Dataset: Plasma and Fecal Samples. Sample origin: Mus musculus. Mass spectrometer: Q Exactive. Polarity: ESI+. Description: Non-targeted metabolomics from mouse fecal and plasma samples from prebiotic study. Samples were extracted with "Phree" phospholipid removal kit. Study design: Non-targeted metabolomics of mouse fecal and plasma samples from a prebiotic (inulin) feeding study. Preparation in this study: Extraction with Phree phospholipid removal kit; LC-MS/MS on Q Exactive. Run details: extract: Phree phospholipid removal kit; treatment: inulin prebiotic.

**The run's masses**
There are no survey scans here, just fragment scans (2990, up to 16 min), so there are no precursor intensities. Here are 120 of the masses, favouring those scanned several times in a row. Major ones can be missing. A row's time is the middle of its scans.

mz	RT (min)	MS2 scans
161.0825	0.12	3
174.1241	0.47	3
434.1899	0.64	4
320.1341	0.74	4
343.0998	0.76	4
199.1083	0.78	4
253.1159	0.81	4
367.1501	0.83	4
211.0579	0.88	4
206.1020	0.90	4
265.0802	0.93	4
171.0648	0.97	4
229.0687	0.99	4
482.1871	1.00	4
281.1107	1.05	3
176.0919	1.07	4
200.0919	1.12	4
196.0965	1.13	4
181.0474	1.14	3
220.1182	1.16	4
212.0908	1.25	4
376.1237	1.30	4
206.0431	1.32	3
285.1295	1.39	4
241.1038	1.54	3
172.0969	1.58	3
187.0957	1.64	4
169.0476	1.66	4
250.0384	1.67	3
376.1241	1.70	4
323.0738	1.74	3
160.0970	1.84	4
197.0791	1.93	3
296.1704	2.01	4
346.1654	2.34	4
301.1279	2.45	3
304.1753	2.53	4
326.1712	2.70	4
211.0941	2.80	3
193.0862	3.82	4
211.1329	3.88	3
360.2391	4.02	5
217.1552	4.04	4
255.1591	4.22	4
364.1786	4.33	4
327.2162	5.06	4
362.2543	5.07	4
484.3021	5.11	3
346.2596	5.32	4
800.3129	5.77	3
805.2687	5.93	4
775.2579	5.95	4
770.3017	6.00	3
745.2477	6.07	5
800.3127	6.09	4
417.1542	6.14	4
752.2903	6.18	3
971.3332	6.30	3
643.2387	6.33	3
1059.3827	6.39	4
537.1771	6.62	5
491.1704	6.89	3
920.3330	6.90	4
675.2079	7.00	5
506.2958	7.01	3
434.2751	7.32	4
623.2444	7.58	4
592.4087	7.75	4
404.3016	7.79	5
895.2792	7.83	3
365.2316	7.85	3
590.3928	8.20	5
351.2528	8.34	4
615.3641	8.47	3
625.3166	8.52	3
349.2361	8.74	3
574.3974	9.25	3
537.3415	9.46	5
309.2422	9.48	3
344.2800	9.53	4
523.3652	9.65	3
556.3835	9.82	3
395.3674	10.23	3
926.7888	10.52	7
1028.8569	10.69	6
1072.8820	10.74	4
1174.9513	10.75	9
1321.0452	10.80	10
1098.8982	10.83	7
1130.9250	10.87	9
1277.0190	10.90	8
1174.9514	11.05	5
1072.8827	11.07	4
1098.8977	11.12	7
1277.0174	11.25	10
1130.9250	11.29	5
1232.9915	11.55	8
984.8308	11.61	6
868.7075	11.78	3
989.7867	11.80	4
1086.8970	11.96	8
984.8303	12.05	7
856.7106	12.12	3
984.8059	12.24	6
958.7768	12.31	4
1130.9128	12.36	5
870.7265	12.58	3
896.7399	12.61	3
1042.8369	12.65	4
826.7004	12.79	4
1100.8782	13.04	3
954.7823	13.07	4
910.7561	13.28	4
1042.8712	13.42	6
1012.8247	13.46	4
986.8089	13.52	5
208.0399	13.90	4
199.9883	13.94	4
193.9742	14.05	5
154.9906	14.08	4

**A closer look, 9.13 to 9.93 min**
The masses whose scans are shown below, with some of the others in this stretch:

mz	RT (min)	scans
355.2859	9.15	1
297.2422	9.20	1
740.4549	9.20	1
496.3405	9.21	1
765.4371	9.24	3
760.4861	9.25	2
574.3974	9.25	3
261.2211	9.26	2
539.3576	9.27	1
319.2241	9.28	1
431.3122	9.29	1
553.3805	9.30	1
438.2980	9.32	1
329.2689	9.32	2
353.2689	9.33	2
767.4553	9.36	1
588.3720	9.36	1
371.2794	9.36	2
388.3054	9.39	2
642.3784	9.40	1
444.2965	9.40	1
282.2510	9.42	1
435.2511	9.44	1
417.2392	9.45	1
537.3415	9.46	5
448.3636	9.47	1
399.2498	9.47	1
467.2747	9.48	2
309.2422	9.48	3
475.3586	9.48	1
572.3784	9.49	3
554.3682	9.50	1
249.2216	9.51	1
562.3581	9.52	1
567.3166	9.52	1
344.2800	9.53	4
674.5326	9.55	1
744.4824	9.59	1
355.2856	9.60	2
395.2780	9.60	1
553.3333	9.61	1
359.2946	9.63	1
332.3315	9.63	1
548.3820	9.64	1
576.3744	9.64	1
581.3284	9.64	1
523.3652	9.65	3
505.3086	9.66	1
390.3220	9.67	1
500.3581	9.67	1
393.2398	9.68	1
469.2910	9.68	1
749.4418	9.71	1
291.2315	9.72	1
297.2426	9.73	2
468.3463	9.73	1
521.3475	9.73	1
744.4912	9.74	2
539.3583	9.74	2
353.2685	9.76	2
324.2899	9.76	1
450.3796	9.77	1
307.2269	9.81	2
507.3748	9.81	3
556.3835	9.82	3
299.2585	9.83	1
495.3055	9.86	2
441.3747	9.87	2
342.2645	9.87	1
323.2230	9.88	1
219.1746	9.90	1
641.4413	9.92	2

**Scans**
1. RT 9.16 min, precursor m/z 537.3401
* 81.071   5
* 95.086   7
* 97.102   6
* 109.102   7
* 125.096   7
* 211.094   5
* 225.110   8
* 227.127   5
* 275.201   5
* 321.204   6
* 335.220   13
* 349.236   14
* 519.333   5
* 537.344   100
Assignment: Ion formula probably C28H50NaO8+.
Peaks: 81.071 C6H9+ | 95.086 C7H11+ | 97.102 C7H13+ | 109.102 C8H13+ | 125.096 C8H13O+ | 211.094 C9H16NaO4+ | 225.110 C10H18NaO4+ | 227.127 C12H19O4+ | 275.201 C18H27O2+ | 321.204 C17H30NaO4+ | 335.220 C18H32NaO4+ | 349.236 C19H34NaO4+ | 537.344 precursor

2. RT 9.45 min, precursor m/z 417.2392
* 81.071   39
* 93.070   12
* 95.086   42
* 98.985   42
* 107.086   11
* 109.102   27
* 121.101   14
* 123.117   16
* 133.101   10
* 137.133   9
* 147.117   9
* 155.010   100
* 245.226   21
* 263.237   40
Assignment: Ion formula probably C21H38O6P+.
Peaks: 81.071 C6H9+ | 93.070 C7H9+ | 95.086 C7H11+ | 98.985 H4O4P+ | 107.086 C8H11+ | 109.102 C8H13+ | 121.101 C9H13+ | 123.117 C9H15+ | 133.101 C10H13+ | 137.133 C10H17+ | 147.117 C11H15+ | 155.010 C3H8O5P+ | 245.226 C18H29+ | 263.237 C18H31O+
Ranked candidates for C21H37O6P [M+H]+: 43% CPA(18:2(9Z,12Z)/0:0), CCCCCC=CCC=CCCCCCCCC(=O)OCC1COP(=O)(O)O1 | 57% other

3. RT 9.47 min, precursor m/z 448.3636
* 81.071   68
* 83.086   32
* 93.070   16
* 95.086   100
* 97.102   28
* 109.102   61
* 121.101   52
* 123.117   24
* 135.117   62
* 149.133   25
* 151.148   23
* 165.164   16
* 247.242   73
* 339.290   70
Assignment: C24H50NO6+; most likely C24H46O6 as [M+NH4]+. No structure assigned.
Peaks: 81.071 C6H9+ | 83.086 C6H11+ | 93.070 C7H9+ | 95.086 C7H11+ | 97.102 C7H13+ | 109.102 C8H13+ | 121.101 C9H13+ | 123.117 C9H15+ | 135.117 C10H15+ | 149.133 C11H17+ | 151.148 C11H19+ | 165.164 C12H21+ | 339.290 C21H39O3+
Ranked candidates for C24H46O6 [M+NH4]+: 23% Diglyceryl monooleate, CCCCCCCCC=CCCCCCCCC(=O)OCC(O)COCC(O)CO | 9% [2-(2,3-dihydroxypropoxy)-3-hydroxypropyl] octadec-9-enoate, CCCCCCCCC=CCCCCCCCC(=O)OCC(CO)OCC(O)CO | 8% CCCCCCCCC=CCCCCCCCC(=O)OC(CO)COCC(O)CO | 60% other

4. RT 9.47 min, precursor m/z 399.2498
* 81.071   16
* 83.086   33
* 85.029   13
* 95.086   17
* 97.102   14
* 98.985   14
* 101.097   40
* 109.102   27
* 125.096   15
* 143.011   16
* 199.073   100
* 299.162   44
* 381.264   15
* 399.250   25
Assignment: Likely Tri(butoxyethyl)phosphate, CCCCOCCOP(=O)(OCCOCCCC)OCCOCCCC (C18H39O7P, [M+H]+).
Peaks: 81.071 C6H9+ | 83.086 C6H11+ | 85.029 C4H5O2+ | 95.086 C7H11+ | 97.102 C7H13+ | 98.985 H4O4P+ | 101.097 C6H13O+ | 109.102 C8H13+ | 125.096 C8H13O+ | 143.011 C2H8O5P+ | 199.073 C6H16O5P+ | 299.162 C12H28O6P+ | 399.250 precursor
Ranked candidates for C18H39O7P [M+H]+: 81% Tri(butoxyethyl)phosphate, CCCCOCCOP(=O)(OCCOCCCC)OCCOCCCC | 19% other

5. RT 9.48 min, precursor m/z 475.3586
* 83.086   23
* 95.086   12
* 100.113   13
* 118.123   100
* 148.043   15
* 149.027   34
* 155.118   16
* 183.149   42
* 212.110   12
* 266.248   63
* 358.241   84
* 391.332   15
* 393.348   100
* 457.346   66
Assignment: Low-mass fragments fit 155.118 C8H15N2O+, 118.123 C6H16NO+, 100.113 C6H14N+, 95.086 C7H11+, 83.086 C6H11+.

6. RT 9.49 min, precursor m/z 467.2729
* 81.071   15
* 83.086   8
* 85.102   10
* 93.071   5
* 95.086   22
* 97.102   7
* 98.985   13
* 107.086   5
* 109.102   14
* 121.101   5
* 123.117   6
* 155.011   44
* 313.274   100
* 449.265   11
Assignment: Tentative formulas, best first: C22H40N2NaO7+ 0.62. Top candidate: [M+Na]+ of C22H40N2O7. Under C22H40N2NaO7+: assigned ions: 449.265 C22H38N2NaO6+, 313.274 C19H37O3+, 123.117 C9H15+, 121.101 C9H13+, 109.102 C8H13+, 107.086 C8H11+, 97.102 C7H13+, 95.086 C7H11+, 93.071 C7H9+, 85.102 C6H13+, 83.086 C6H11+, 81.071 C6H9+.

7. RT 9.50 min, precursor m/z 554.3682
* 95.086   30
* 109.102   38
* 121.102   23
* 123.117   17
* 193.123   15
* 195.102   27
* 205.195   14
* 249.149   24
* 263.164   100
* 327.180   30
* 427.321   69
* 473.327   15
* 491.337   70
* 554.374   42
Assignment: C30H52NO8+; most likely C30H48O8 as [M+NH4]+. No structure assigned.
Peaks: 95.086 C7H11+ | 109.102 C8H13+ | 121.102 C9H13+ | 123.117 C9H15+ | 193.123 C12H17O2+ | 195.102 C11H15O3+ | 205.195 C15H25+ | 249.149 C15H21O3+ | 263.164 C16H23O3+ | 327.180 C17H27O6+ | 427.321 C28H43O3+ | 473.327 C29H45O5+ | 491.337 C29H47O6+ (loss of CH5NO2) | 554.374 precursor

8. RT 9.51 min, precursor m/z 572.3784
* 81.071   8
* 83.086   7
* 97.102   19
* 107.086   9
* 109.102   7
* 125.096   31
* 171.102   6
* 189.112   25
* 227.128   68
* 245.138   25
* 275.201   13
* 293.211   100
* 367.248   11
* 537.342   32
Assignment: C30H54NO9+; most likely C30H50O9 as [M+NH4]+. No structure assigned. A better scan would help confirm this.
Peaks: 81.071 C6H9+ | 83.086 C6H11+ | 97.102 C7H13+ | 107.086 C8H11+ | 109.102 C8H13+ | 125.096 C8H13O+ | 171.102 C9H15O3+ | 189.112 C9H17O4+ | 227.128 C12H19O4+ | 245.138 C12H21O5+ | 275.201 C18H27O2+ | 293.211 C18H29O3+ | 367.248 C21H35O5+ | 537.342 C30H49O8+ (loss of H2O + NH3)

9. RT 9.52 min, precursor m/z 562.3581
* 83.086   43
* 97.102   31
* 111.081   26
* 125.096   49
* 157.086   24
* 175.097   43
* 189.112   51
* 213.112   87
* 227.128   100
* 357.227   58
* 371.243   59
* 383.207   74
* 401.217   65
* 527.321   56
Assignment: Ion formula probably C28H52NO10+.
Peaks: 83.086 C6H11+ | 97.102 C7H13+ | 111.081 C7H11O+ | 125.096 C8H13O+ | 157.086 C8H13O3+ | 175.097 C8H15O4+ | 189.112 C9H17O4+ | 213.112 C11H17O4+ | 227.128 C12H19O4+ | 357.227 C19H33O6+ | 371.243 C20H35O6+ | 401.217 C20H33O8+ | 527.321 C28H47O9+ (loss of H2O + NH3)

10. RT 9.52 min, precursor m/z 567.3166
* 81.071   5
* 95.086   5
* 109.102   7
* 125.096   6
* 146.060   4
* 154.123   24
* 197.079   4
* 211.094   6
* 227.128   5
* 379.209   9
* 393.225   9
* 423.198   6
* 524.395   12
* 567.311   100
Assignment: Low-mass fragments fit 154.123 C9H16NO+, 125.096 C8H13O+, 109.102 C8H13+, 95.086 C7H11+, 81.071 C6H9+.

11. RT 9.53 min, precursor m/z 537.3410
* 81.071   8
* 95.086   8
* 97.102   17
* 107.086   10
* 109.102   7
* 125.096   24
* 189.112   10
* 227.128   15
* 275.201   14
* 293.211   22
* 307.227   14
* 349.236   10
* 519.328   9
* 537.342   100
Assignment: Appears at about the same time as scan 8, and together they fit one molecule, C30H50O9, as [M+NH4]+ there and [M+H-H2O]+ here. From this scan alone: Tentative formulas, best first: C28H50NaO8+ 0.13. Low-mass fragments fit 125.096 C8H13O+, 109.102 C8H13+, 107.086 C8H11+, 97.102 C7H13+, 95.086 C7H11+, 81.071 C6H9+.

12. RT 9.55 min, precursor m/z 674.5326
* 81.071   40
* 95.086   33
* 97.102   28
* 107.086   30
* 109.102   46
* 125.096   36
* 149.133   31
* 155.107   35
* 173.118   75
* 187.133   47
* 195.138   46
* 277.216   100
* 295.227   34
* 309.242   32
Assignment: Low-mass fragments fit 173.118 C9H17O3+, 155.107 C9H15O2+, 149.133 C11H17+, 125.096 C8H13O+, 109.102 C8H13+, 107.086 C8H11+, 97.102 C7H13+, 95.086 C7H11+, 81.071 C6H9+.

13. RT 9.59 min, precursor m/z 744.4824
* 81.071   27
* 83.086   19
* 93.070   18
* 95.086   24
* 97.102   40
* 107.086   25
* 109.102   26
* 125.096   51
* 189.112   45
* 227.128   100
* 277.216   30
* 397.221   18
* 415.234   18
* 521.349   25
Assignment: Tentative formulas, best first: C39H71NO10P+ 0.68. Top candidate: [M+H]+ of C39H70NO10P. Under C39H71NO10P+: assigned ions: 521.349 C30H49O7+, 397.221 C21H33O7+, 277.216 C18H29O2+, 227.128 C12H19O4+, 189.112 C9H17O4+, 125.096 C8H13O+, 109.102 C8H13+, 107.086 C8H11+, 97.102 C7H13+, 95.086 C7H11+, 93.070 C7H9+, 83.086 C6H11+, 81.071 C6H9+.

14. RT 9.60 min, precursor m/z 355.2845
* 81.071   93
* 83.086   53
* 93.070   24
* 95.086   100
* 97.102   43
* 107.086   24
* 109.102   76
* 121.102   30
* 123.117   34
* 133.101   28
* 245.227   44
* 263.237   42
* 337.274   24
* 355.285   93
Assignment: C21H39O4+; most likely C21H38O4 as [M+H]+. No structure assigned.
Peaks: 81.071 C6H9+ | 83.086 C6H11+ | 93.070 C7H9+ | 95.086 C7H11+ | 97.102 C7H13+ | 107.086 C8H11+ | 109.102 C8H13+ | 121.102 C9H13+ | 123.117 C9H15+ | 133.101 C10H13+ | 245.227 C18H29+ | 263.237 C18H31O+ (loss of C3H8O3) | 337.274 C21H37O3+ (loss of H2O) | 355.285 precursor

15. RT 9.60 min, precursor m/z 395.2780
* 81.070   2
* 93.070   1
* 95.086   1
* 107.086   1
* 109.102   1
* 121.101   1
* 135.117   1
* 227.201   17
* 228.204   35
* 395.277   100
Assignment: Ion formula probably C21H40NaO5+. This ion alone may not settle the call.

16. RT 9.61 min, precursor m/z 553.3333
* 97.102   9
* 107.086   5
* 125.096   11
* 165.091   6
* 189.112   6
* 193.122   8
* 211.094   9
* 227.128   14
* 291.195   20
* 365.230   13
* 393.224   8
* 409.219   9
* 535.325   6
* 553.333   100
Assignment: Tentative formulas, best first: C25H49N2O11+ 0.68; C28H50NaO9+ 0.08. Under C25H49N2O11+: assigned ions: 535.325 C25H47N2O10+, 409.219 C17H33N2O9+, 393.224 C17H33N2O8+, 365.230 C16H33N2O7+, 291.195 C18H27O3+, 227.128 C12H19O4+, 193.122 C12H17O2+, 189.112 C9H17O4+, 165.091 C10H13O2+, 125.096 C8H13O+, 107.086 C8H11+, 97.102 C7H13+. Mass differences fit H2O to 535.325.

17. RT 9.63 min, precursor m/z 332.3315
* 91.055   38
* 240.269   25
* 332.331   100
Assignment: [M]+ of C23H42N: Benzyl-dimethyl-tetradecylammonium, CCCCCCCCCCCCCC[N+](C)(C)Cc1ccccc1, or an isomer much like it. Class: Benzene and substituted derivatives.
Peaks: 91.055 C7H7+ | 240.269 C16H34N+ (loss of C7H8) | 332.331 precursor

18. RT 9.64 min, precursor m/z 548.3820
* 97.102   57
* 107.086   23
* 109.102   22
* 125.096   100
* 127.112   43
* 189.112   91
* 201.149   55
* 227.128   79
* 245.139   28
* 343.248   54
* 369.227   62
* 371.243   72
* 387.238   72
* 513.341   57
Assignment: Ion formula probably C28H54NO9+.
Peaks: 97.102 C7H13+ | 107.086 C8H11+ | 109.102 C8H13+ | 125.096 C8H13O+ | 127.112 C8H15O+ | 189.112 C9H17O4+ | 201.149 C11H21O3+ | 227.128 C12H19O4+ | 245.139 C12H21O5+ | 343.248 C19H35O5+ | 371.243 C20H35O6+ | 387.238 C20H35O7+

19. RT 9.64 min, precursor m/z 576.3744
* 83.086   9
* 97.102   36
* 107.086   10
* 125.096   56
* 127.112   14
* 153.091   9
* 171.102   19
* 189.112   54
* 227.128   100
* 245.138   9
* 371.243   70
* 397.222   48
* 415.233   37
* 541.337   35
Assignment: Ion formula probably C29H54NO10+.
Peaks: 83.086 C6H11+ | 97.102 C7H13+ | 107.086 C8H11+ | 125.096 C8H13O+ | 127.112 C8H15O+ | 153.091 C9H13O2+ | 171.102 C9H15O3+ | 189.112 C9H17O4+ | 227.128 C12H19O4+ | 245.138 C12H21O5+ | 371.243 C20H35O6+ | 415.233 C21H35O8+ | 541.337 C29H49O9+ (loss of H2O + NH3)

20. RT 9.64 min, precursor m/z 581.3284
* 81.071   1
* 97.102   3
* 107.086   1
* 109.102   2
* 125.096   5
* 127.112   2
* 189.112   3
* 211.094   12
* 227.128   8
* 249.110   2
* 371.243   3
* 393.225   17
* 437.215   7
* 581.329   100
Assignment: Ion formula probably C29H50NaO10+.
Peaks: 81.071 C6H9+ | 97.102 C7H13+ | 107.086 C8H11+ | 109.102 C8H13+ | 125.096 C8H13O+ | 127.112 C8H15O+ | 189.112 C9H17O4+ | 211.094 C9H16NaO4+ | 227.128 C12H19O4+ | 249.110 C12H18NaO4+ | 371.243 C20H35O6+ | 393.225 C20H34NaO6+ | 437.215 C21H34NaO8+ | 581.329 precursor

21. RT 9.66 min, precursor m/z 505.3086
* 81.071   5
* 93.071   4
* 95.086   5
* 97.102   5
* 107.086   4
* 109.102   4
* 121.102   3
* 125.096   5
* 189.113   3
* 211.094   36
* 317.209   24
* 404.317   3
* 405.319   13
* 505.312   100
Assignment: Tentatively the lipid LPE 18:0 (C23H48NO7P, [M+Na]+). The selected precursor is its M+1 isotope peak.

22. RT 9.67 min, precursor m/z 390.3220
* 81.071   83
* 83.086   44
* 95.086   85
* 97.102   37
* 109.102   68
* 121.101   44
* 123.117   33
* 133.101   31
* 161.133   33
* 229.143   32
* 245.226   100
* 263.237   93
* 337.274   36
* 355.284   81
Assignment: Probably MG 18:1;O, C21H40O5, as [M+NH4]+.
Peaks: 81.071 C6H9+ | 83.086 C6H11+ | 95.086 C7H11+ | 97.102 C7H13+ | 109.102 C8H13+ | 121.101 C9H13+ | 123.117 C9H15+ | 133.101 C10H13+ | 161.133 C12H17+ | 245.226 C18H29+ | 263.237 C18H31O+ | 337.274 C21H37O3+ (loss of 2 H2O + NH3) | 355.284 C21H39O4+ (loss of H2O + NH3)

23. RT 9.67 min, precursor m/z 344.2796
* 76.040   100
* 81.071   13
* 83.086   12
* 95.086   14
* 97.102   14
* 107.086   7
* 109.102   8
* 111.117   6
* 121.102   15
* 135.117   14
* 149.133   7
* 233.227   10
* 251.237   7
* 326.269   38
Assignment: Ion formula C19H38NO4+; adduct and structure open. Class: Carboxylic acids and derivatives.
Peaks: 76.040 C2H6NO2+ | 81.071 C6H9+ | 83.086 C6H11+ | 95.086 C7H11+ | 97.102 C7H13+ | 107.086 C8H11+ | 109.102 C8H13+ | 111.117 C8H15+ | 121.102 C9H13+ | 135.117 C10H15+ | 149.133 C11H17+ | 233.227 C17H29+ | 251.237 C17H31O+ (loss of C2H7NO3) | 326.269 C19H36NO3+ (loss of H2O)

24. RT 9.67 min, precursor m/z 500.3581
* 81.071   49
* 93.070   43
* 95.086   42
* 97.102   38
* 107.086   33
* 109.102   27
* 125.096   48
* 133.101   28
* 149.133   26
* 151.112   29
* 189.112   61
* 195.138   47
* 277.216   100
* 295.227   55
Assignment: C27H50NO7+; most likely C27H46O7 as [M+NH4]+. No structure assigned.
Peaks: 81.071 C6H9+ | 93.070 C7H9+ | 95.086 C7H11+ | 97.102 C7H13+ | 107.086 C8H11+ | 109.102 C8H13+ | 125.096 C8H13O+ | 133.101 C10H13+ | 149.133 C11H17+ | 151.112 C10H15O+ | 189.112 C9H17O4+ | 195.138 C12H19O2+ | 277.216 C18H29O2+ | 295.227 C18H31O3+

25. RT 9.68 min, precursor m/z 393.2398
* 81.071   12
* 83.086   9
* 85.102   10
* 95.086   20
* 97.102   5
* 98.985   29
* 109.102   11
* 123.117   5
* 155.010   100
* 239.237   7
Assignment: Ion formula C19H38O6P+; adduct and structure open.
Peaks: 81.071 C6H9+ | 83.086 C6H11+ | 85.102 C6H13+ | 95.086 C7H11+ | 97.102 C7H13+ | 98.985 H4O4P+ | 109.102 C8H13+ | 123.117 C9H15+ | 155.010 C3H8O5P+ | 239.237 C16H31O+

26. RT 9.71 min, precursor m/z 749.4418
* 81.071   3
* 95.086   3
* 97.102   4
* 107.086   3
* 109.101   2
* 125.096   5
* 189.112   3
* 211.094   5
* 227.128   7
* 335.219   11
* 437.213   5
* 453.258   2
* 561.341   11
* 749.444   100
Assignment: Low-mass fragments fit 125.096 C8H13O+, 109.101 C8H13+, 107.086 C8H11+, 97.102 C7H13+, 95.086 C7H11+, 81.071 C6H9+.

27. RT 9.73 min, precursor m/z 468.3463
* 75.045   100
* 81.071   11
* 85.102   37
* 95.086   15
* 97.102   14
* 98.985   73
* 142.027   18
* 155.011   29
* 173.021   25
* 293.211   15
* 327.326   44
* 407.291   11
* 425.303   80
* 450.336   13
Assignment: Tentatively the lipid LPE O-18:0 (C23H50NO6P, [M+H]+).
Peaks: 75.045 C3H7O2+ | 81.071 C6H9+ | 85.102 C6H13+ | 95.086 C7H11+ | 97.102 C7H13+ | 98.985 H4O4P+ | 142.027 C2H9NO4P+ | 155.011 C3H8O5P+ | 173.021 C3H10O6P+ | 327.326 C21H43O2+ | 425.303 C21H46O6P+ (loss of C2H5N) | 450.336 C23H49NO5P+ (loss of H2O)

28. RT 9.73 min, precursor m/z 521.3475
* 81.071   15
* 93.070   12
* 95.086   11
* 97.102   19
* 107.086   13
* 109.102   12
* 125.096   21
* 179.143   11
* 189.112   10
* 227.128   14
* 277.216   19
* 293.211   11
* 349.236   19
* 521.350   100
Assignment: Ion formula probably C30H49O7+.
Peaks: 81.071 C6H9+ | 93.070 C7H9+ | 95.086 C7H11+ | 97.102 C7H13+ | 107.086 C8H11+ | 109.102 C8H13+ | 125.096 C8H13O+ | 179.143 C12H19O+ | 189.112 C9H17O4+ | 227.128 C12H19O4+ | 277.216 C18H29O2+ | 293.211 C18H29O3+ | 521.350 precursor

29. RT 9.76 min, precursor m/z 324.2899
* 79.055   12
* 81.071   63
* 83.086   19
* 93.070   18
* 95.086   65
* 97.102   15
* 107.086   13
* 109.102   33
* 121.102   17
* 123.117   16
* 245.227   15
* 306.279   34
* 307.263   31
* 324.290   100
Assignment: C20H38NO2+; most likely C20H37NO2 as [M+H]+. No structure assigned.
Peaks: 79.055 C6H7+ | 81.071 C6H9+ | 83.086 C6H11+ | 93.070 C7H9+ | 95.086 C7H11+ | 97.102 C7H13+ | 107.086 C8H11+ | 109.102 C8H13+ | 121.102 C9H13+ | 123.117 C9H15+ | 245.227 C18H29+ | 306.279 C20H36NO+ (loss of H2O) | 307.263 C20H35O2+ (loss of NH3) | 324.290 precursor

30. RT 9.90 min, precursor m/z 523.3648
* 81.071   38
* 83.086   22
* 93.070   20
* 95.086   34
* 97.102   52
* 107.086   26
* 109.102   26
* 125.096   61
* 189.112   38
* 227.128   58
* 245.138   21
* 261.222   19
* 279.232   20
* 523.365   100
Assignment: Ion formula probably C30H51O7+.
Peaks: 81.071 C6H9+ | 83.086 C6H11+ | 93.070 C7H9+ | 95.086 C7H11+ | 97.102 C7H13+ | 107.086 C8H11+ | 109.102 C8H13+ | 125.096 C8H13O+ | 189.112 C9H17O4+ | 227.128 C12H19O4+ | 245.138 C12H21O5+ | 261.222 C18H29O+ | 279.232 C18H31O2+ | 523.365 precursor

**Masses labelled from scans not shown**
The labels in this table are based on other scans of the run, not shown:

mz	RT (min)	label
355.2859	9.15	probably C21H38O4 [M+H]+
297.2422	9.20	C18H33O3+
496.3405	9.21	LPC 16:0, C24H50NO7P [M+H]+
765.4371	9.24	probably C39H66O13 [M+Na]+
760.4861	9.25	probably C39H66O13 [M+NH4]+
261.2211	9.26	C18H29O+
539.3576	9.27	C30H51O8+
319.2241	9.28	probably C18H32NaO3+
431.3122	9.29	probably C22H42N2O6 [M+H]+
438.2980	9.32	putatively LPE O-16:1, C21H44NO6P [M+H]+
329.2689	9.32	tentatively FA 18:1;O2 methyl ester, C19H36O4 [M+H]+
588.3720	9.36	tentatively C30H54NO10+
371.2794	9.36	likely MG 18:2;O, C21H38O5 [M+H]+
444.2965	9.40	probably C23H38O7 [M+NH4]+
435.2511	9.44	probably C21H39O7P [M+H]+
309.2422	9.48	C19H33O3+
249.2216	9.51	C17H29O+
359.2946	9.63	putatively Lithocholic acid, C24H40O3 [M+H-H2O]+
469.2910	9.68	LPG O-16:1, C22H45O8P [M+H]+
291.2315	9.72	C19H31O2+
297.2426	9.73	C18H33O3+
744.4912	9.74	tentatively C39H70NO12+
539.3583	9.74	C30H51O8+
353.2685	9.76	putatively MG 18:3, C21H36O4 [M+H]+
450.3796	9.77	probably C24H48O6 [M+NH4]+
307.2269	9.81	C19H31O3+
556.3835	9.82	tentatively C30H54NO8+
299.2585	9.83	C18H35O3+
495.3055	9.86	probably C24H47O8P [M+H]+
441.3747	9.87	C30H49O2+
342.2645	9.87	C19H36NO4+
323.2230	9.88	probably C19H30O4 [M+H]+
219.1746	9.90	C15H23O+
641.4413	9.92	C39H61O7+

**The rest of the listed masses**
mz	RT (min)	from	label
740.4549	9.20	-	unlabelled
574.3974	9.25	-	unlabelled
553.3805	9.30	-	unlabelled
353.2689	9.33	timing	probably [M+H-H2O]+ of the molecule that gives 371.2794 (likely MG 18:2;O)
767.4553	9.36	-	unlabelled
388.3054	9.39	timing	probably [M+NH4]+ of the molecule that gives 371.2794 (likely MG 18:2;O)
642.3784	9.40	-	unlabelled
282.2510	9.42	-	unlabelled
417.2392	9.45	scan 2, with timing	probably [M+H-H2O]+ of the molecule that gives 435.2511 (C21H39O7P)
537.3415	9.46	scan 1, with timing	tentatively C28H50NaO8+, though it may just be [M+H-H2O]+ of the molecule that gives 572.3784 (C30H50O9)
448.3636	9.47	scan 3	probably C24H46O6 [M+NH4]+
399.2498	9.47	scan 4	likely Tri(butoxyethyl)phosphate, C18H39O7P [M+H]+, usually a lab contaminant
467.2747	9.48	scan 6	unlabelled
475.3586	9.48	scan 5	unlabelled
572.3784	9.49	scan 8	probably C30H50O9 [M+NH4]+
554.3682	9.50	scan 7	probably C30H48O8 [M+NH4]+
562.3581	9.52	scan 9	tentatively C28H52NO10+
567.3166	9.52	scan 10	unlabelled
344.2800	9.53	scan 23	C19H38NO4+
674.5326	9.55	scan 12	unlabelled
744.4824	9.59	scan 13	unlabelled
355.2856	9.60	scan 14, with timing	probably [M+H-H2O]+ of the molecule that gives 390.3220 (likely MG 18:1;O)
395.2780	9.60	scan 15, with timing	probably [M+Na]+ of the molecule that gives 390.3220 (likely MG 18:1;O)
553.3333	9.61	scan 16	unlabelled
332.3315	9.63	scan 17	Benzyl-dimethyl-tetradecylammonium or an isomer, C23H42N [M]+, usually a lab contaminant
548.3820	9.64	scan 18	tentatively C28H54NO9+
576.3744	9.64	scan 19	tentatively C29H54NO10+
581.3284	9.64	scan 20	tentatively C29H50NaO10+
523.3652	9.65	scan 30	tentatively C30H51O7+
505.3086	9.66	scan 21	perhaps an isotope peak of C23H48NNaO7P+
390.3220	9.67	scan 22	likely MG 18:1;O, C21H40O5 [M+NH4]+
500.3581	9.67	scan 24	probably C27H46O7 [M+NH4]+
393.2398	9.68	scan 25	C19H38O6P+
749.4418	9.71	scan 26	unlabelled
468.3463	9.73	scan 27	tentatively LPE O-18:0, C23H50NO6P [M+H]+
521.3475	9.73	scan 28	tentatively C30H49O7+
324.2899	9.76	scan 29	probably C20H37NO2 [M+H]+
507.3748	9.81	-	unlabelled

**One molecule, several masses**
- At 9.36 min, 3 masses probably come from one molecule, likely MG 18:2;O (C21H38O5): 371.2794 [M+H]+, 388.3054 [M+NH4]+ and 353.2689 [M+H-H2O]+.
- At 9.44 min, 2 masses probably come from one molecule, C21H39O7P: 435.2511 [M+H]+ and 417.2392 [M+H-H2O]+.
- At 9.67 min, 3 masses probably come from one molecule, likely MG 18:1;O (C21H40O5): 390.3220 [M+NH4]+, 395.2780 [M+Na]+ and 355.2856 [M+H-H2O]+.